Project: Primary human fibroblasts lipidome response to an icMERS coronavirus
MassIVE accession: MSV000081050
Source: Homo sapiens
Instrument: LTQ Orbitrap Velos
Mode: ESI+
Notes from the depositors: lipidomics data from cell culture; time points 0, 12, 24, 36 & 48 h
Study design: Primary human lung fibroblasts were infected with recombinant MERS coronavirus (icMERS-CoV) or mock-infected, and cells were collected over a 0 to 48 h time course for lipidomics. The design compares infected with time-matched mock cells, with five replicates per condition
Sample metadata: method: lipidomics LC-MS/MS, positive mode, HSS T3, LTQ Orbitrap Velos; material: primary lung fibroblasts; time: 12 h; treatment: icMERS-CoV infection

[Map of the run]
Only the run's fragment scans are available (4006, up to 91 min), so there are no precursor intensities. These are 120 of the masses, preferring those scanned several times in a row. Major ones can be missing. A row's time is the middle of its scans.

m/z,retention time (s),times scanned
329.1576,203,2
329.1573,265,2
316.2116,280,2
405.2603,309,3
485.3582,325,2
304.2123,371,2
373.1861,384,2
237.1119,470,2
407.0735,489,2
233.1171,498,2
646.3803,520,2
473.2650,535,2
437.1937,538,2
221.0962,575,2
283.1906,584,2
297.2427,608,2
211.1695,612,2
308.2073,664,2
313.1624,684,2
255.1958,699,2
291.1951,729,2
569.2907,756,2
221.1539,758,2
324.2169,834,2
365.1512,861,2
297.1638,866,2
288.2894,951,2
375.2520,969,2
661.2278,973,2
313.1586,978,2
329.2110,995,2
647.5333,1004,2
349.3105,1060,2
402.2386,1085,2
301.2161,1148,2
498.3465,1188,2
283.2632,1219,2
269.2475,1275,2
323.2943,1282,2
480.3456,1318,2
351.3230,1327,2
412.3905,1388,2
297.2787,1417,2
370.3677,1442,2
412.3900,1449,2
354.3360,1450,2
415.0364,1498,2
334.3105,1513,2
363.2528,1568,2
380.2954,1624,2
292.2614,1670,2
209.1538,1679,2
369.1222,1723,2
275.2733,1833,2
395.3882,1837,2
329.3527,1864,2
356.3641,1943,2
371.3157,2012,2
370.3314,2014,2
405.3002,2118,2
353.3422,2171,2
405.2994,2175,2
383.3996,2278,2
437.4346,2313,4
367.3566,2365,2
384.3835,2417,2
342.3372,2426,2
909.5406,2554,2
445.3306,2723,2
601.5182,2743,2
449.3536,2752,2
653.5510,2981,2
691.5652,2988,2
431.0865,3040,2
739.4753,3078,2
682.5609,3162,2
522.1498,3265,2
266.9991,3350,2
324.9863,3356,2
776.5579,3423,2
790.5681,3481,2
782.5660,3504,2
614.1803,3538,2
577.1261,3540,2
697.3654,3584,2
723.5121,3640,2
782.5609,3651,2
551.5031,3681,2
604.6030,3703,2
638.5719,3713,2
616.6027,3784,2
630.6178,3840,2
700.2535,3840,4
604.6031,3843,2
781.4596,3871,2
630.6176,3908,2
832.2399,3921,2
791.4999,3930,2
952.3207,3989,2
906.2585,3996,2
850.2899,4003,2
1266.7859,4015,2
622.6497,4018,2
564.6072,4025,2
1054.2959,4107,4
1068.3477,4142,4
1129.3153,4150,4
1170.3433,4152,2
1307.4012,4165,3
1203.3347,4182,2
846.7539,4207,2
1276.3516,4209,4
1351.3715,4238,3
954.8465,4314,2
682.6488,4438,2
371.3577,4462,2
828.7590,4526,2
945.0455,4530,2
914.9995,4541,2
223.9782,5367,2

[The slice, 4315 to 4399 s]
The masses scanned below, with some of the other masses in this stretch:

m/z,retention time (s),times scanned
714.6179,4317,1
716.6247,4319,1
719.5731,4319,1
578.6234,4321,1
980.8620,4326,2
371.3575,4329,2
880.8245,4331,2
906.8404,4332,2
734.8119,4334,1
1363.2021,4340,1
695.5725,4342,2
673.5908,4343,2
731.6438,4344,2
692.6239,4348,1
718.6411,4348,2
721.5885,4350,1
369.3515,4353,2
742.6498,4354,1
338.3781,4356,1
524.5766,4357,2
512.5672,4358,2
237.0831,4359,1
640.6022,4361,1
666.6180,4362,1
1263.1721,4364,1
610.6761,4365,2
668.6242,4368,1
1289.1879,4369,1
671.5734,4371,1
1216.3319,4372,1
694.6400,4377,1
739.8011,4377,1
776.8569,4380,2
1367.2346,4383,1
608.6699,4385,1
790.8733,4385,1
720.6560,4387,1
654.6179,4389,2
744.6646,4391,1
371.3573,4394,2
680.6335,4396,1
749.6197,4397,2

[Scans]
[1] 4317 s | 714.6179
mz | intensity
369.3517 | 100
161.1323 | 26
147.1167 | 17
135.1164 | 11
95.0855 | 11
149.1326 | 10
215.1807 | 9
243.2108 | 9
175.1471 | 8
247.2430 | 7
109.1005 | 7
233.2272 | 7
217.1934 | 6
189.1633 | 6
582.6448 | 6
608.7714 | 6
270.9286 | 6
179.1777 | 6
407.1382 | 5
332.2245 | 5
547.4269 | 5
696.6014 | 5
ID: Fragments are those of a cholesteryl ester. Mass fits CE 22:6, C49H76O2, as [M+NH4]+.
Fragment ions:
- 95.0855: C7H11+
- 109.1005: C8H13+
- 135.1164: C10H15+
- 147.1167: C11H15+
- 149.1326: C11H17+
- 161.1323: C12H17+
- 175.1471: C13H19+
- 189.1633: C14H21+
- 233.2272: C17H29+
- 243.2108: C18H27+
- 247.2430: C18H31+
- 369.3517: C27H45+

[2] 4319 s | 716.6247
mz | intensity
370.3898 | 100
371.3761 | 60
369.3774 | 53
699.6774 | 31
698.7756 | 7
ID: Ion formula probably C49H80NO2+. The selected precursor is its M+2 isotope peak.

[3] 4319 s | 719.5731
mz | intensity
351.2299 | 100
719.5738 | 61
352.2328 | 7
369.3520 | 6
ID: Elutes with scan 1, and together they fit one molecule, C49H76O2, as [M+NH4]+ there and [M+Na]+ here. Probably CE 22:6, C49H76O2, as [M+Na]+.
Fragment ions:
- 351.2299: C22H32NaO2+
- 369.3520: C27H45+
- 719.5738: C49H76NaO2+ precursor

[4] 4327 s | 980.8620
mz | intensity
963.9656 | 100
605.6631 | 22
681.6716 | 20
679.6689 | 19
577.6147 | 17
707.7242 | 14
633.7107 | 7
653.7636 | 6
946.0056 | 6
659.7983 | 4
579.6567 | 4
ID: Ion formula probably C63H114NO6+. Much of the strong signal is not assigned to this ion.

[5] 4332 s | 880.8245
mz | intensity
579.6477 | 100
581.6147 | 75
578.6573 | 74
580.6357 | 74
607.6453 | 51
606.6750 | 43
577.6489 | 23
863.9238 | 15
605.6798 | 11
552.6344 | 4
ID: Ion formula probably C55H108NO6+. The selected precursor is its M+2 isotope peak.

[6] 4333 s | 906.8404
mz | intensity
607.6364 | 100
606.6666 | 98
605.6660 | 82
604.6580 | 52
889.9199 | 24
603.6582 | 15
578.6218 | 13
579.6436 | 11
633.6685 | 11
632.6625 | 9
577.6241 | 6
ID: Ion formula probably C57H110NO6+.

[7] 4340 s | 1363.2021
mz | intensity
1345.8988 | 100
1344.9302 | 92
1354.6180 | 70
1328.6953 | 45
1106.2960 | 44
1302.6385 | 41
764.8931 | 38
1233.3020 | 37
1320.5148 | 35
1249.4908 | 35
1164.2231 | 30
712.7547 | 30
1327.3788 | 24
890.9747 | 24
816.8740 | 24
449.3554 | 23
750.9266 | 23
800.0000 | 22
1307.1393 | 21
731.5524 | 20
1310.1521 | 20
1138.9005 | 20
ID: Composition C94H156NO4+; not identified further. This ion alone may not settle the call. Much of the strong signal is not assigned to this ion.

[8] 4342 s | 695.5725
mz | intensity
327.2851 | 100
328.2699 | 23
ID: Composition C47H76NaO2+; not identified further. This scan alone may not settle the call. Much of the strong signal is not assigned to this ion.

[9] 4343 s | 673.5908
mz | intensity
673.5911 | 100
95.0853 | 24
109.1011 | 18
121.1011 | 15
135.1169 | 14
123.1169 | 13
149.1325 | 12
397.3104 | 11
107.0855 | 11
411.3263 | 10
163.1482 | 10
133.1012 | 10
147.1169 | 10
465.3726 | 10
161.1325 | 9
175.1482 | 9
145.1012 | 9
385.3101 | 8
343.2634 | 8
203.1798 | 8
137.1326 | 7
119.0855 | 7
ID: Ion formula probably C47H77O2+.
Fragment ions:
- 95.0853: C7H11+
- 107.0855: C8H11+
- 109.1011: C8H13+
- 119.0855: C9H11+
- 121.1011: C9H13+
- 123.1169: C9H15+
- 133.1012: C10H13+
- 135.1169: C10H15+
- 137.1326: C10H17+
- 145.1012: C11H13+
- 147.1169: C11H15+
- 149.1325: C11H17+
- 161.1325: C12H17+
- 163.1482: C12H19+
- 175.1482: C13H19+
- 203.1798: C15H23+
- 343.2634: C23H35O2+
- 385.3101: C26H41O2+
- 397.3104: C27H41O2+
- 411.3263: C28H43O2+
- 465.3726: C32H49O2+
- 673.5911: C47H77O2+ precursor

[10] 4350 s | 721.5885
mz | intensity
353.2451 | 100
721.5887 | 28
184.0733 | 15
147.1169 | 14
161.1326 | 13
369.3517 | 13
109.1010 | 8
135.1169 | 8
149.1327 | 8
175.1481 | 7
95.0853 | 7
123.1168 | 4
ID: A weak lead: CE 22:5, C49H78O2, [M+Na]+.
Fragment ions:
- 95.0853: C7H11+
- 109.1010: C8H13+
- 123.1168: C9H15+
- 135.1169: C10H15+
- 147.1169: C11H15+
- 149.1327: C11H17+
- 161.1326: C12H17+
- 175.1481: C13H19+
- 353.2451: C22H34NaO2+
- 369.3517: C27H45+
- 721.5887: C49H78NaO2+ precursor

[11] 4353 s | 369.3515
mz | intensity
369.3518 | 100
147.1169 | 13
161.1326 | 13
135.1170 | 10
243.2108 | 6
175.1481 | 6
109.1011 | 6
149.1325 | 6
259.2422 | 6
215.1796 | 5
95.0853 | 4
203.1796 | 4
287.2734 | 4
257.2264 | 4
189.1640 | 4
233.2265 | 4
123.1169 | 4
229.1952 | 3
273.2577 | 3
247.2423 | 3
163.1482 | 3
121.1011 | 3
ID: Composition C27H45+; not identified further. Likely class: Steroids and steroid derivatives.
Fragment ions:
- 95.0853: C7H11+
- 109.1011: C8H13+
- 121.1011: C9H13+
- 123.1169: C9H15+
- 135.1170: C10H15+
- 147.1169: C11H15+
- 149.1325: C11H17+
- 161.1326: C12H17+
- 163.1482: C12H19+
- 175.1481: C13H19+ loss of C14H26
- 189.1640: C14H21+ loss of C13H24
- 203.1796: C15H23+ loss of C12H22
- 215.1796: C16H23+ loss of C11H22
- 229.1952: C17H25+ loss of C10H20
- 233.2265: C17H29+ loss of C10H16
- 243.2108: C18H27+ loss of C9H18
- 247.2423: C18H31+ loss of C9H14
- 257.2264: C19H29+ loss of C8H16
- 259.2422: C19H31+ loss of C8H14
- 273.2577: C20H33+ loss of C7H12
- 287.2734: C21H35+ loss of C6H10
- 369.3518: C27H45+ precursor

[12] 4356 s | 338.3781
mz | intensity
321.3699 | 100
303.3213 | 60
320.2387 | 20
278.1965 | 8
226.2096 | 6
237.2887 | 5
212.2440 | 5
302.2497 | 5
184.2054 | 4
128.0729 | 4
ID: Ion formula probably C23H48N+. This scan alone may not settle the call.

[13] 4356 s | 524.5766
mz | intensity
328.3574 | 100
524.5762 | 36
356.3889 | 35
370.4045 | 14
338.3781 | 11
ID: Composition C35H74NO+; not identified further.
Fragment ions:
- 328.3574: C21H46NO+ loss of C14H28
- 338.3781: C23H48N+ loss of C12H26O
- 356.3889: C23H50NO+ loss of C12H24
- 370.4045: C24H52NO+ loss of C11H22
- 524.5762: C35H74NO+ precursor

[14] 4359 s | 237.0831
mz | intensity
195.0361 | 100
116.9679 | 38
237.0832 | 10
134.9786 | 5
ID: Likely inorganic or metal-containing ion.

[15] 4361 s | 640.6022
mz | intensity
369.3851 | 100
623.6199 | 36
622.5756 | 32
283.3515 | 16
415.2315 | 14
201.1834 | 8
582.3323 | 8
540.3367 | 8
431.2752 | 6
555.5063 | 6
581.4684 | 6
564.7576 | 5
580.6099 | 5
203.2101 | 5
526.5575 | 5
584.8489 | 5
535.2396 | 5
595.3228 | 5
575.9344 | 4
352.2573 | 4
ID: Ion formula probably C43H78NO2+. This scan alone may not settle the call. Much of the strong signal is not assigned to this ion.

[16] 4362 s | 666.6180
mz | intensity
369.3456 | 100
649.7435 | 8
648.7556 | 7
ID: Ion formula probably C45H80NO2+. Much of the strong signal is not assigned to this ion.

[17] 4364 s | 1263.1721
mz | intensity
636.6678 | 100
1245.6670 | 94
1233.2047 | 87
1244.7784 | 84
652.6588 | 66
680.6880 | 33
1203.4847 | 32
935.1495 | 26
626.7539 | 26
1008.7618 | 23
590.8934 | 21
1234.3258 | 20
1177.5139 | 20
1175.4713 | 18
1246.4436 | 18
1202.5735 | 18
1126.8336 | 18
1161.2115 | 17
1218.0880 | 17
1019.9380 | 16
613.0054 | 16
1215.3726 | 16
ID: Ion formula probably C86H152NO4+. This ion alone may not settle the call.

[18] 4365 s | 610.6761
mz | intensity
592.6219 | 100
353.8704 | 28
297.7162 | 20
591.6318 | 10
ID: Likely inorganic or metal-containing ion.

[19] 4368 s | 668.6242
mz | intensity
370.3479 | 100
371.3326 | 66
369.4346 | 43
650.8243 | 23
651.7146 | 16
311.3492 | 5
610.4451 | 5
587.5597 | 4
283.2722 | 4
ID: Ion formula probably C45H80NO2+. The selected precursor is its M+2 isotope peak.

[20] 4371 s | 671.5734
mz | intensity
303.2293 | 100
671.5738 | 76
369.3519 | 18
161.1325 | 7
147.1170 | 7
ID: C45H76O2, [M+Na]+: CE 18:2 or an isomer (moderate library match).
Fragment ions:
- 161.1325: C12H17+
- 303.2293: C18H32NaO2+
- 369.3519: C27H45+
- 671.5738: C45H76NaO2+ precursor

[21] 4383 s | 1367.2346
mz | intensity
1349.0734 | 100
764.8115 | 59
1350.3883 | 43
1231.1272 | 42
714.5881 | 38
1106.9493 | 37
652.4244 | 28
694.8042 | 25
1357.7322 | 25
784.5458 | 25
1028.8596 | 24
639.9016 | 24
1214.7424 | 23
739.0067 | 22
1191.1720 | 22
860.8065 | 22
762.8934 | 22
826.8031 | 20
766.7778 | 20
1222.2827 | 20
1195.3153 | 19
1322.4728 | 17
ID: Ion formula probably C94H160NO4+. This ion alone may not settle the call.

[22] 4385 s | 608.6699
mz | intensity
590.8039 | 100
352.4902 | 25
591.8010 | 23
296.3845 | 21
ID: Likely inorganic or metal-containing ion. This scan alone may not settle the call.

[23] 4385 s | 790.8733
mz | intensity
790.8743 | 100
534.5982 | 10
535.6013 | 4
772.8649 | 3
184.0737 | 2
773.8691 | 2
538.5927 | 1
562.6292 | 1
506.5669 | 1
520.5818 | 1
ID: Tentatively N,N-dioctadecyloctadecan-1-amine oxide, CCCCCCCCCCCCCCCCCC[N+]([O-])(CCCCCCCCCCCCCCCCCC)CCCCCCCCCCCCCCCCCC or a related isomer (C54H111NO, [M+H]+).
Fragment ions:
- 506.5669: C35H72N+
- 520.5818: C36H74N+
- 534.5982: C37H76N+
- 538.5927: C36H76NO+
- 562.6292: C39H80N+
- 772.8649: C54H110N+ loss of H2O
- 790.8743: C54H112NO+ precursor

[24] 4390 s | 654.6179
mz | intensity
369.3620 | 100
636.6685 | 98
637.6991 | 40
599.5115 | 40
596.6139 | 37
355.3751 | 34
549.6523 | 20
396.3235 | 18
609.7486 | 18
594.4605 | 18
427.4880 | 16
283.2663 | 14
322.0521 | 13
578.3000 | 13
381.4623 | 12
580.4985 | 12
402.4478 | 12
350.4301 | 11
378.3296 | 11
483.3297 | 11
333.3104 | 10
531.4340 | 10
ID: Ion formula probably C44H80NO2+.

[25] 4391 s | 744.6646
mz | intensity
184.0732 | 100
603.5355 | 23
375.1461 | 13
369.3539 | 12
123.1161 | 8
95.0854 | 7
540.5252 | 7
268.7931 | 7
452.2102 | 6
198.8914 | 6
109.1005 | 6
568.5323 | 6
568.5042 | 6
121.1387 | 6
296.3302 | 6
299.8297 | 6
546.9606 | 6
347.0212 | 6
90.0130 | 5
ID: Low-mass fragments fit 123.1161 C9H15+, 109.1005 C8H13+, 95.0854 C7H11+. No confident formula. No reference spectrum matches.

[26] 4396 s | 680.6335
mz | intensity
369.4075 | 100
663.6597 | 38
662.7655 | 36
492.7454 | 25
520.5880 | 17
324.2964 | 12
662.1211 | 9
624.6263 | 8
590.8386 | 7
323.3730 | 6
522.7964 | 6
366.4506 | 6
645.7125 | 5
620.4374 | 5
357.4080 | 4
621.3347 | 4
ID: Ion formula probably C46H82NO2+.

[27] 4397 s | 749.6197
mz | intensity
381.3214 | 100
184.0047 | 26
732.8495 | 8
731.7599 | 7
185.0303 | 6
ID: Ion formula probably C51H82NaO2+. This ion alone may not settle the call. Much of the strong signal is not assigned to this ion.

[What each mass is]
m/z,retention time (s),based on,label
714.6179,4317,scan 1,"CE 22:6, C49H76O2 [M+NH4]+"
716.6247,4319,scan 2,perhaps an isotope peak of C49H80NO2+
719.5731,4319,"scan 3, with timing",probably [M+Na]+ of the molecule that gives 714.6179 (CE 22:6)
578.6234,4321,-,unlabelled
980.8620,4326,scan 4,tentatively C63H114NO6+ (the spectrum may be mixed)
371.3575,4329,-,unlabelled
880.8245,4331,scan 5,perhaps an isotope peak of C55H108NO6+
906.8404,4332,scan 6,perhaps an isotope peak of C57H110NO6+
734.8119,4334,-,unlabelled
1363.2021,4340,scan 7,probably C94H156NO4+ (the spectrum may be mixed)
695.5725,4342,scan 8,probably C47H76NaO2+ (the spectrum may be mixed)
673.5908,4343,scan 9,tentatively C47H77O2+
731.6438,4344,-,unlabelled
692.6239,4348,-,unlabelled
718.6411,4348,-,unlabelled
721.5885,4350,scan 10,"tentatively CE 22:5, C49H78O2 [M+Na]+"
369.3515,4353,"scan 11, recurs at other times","C27H45+ (perhaps background, or a peak's tail)"
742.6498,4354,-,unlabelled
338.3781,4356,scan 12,tentatively C23H48N+
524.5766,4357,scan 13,C35H74NO+
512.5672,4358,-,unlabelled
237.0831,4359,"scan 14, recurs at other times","probably an inorganic or metal-containing ion (perhaps background, or a peak's tail)"
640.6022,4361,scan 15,tentatively C43H78NO2+ (the spectrum may be mixed)
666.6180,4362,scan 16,tentatively C45H80NO2+ (the spectrum may be mixed)
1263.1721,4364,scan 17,tentatively C86H152NO4+
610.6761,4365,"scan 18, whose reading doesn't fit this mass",unlabelled
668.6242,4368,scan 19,perhaps an isotope peak of C45H80NO2+
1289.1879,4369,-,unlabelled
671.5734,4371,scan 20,"tentatively CE 18:2 or an isomer, C45H76O2 [M+Na]+"
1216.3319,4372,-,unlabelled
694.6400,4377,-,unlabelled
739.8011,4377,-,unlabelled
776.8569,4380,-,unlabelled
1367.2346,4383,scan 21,tentatively C94H160NO4+
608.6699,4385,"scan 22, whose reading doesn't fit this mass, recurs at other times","unlabelled (perhaps background, or a peak's tail)"
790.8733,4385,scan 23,"tentatively N,N-dioctadecyloctadecan-1-amine oxide or an isomer, C54H111NO [M+H]+, usually a lab contaminant"
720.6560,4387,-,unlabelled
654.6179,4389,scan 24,tentatively C44H80NO2+
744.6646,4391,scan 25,unlabelled
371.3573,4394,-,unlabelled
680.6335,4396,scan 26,tentatively C46H82NO2+
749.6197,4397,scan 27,tentatively C51H82NaO2+ (the spectrum may be mixed)

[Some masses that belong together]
- At 4317 s, 2 masses probably come from one molecule, CE 22:6 (C49H76O2): 714.6179 [M+NH4]+ and 719.5731 [M+Na]+.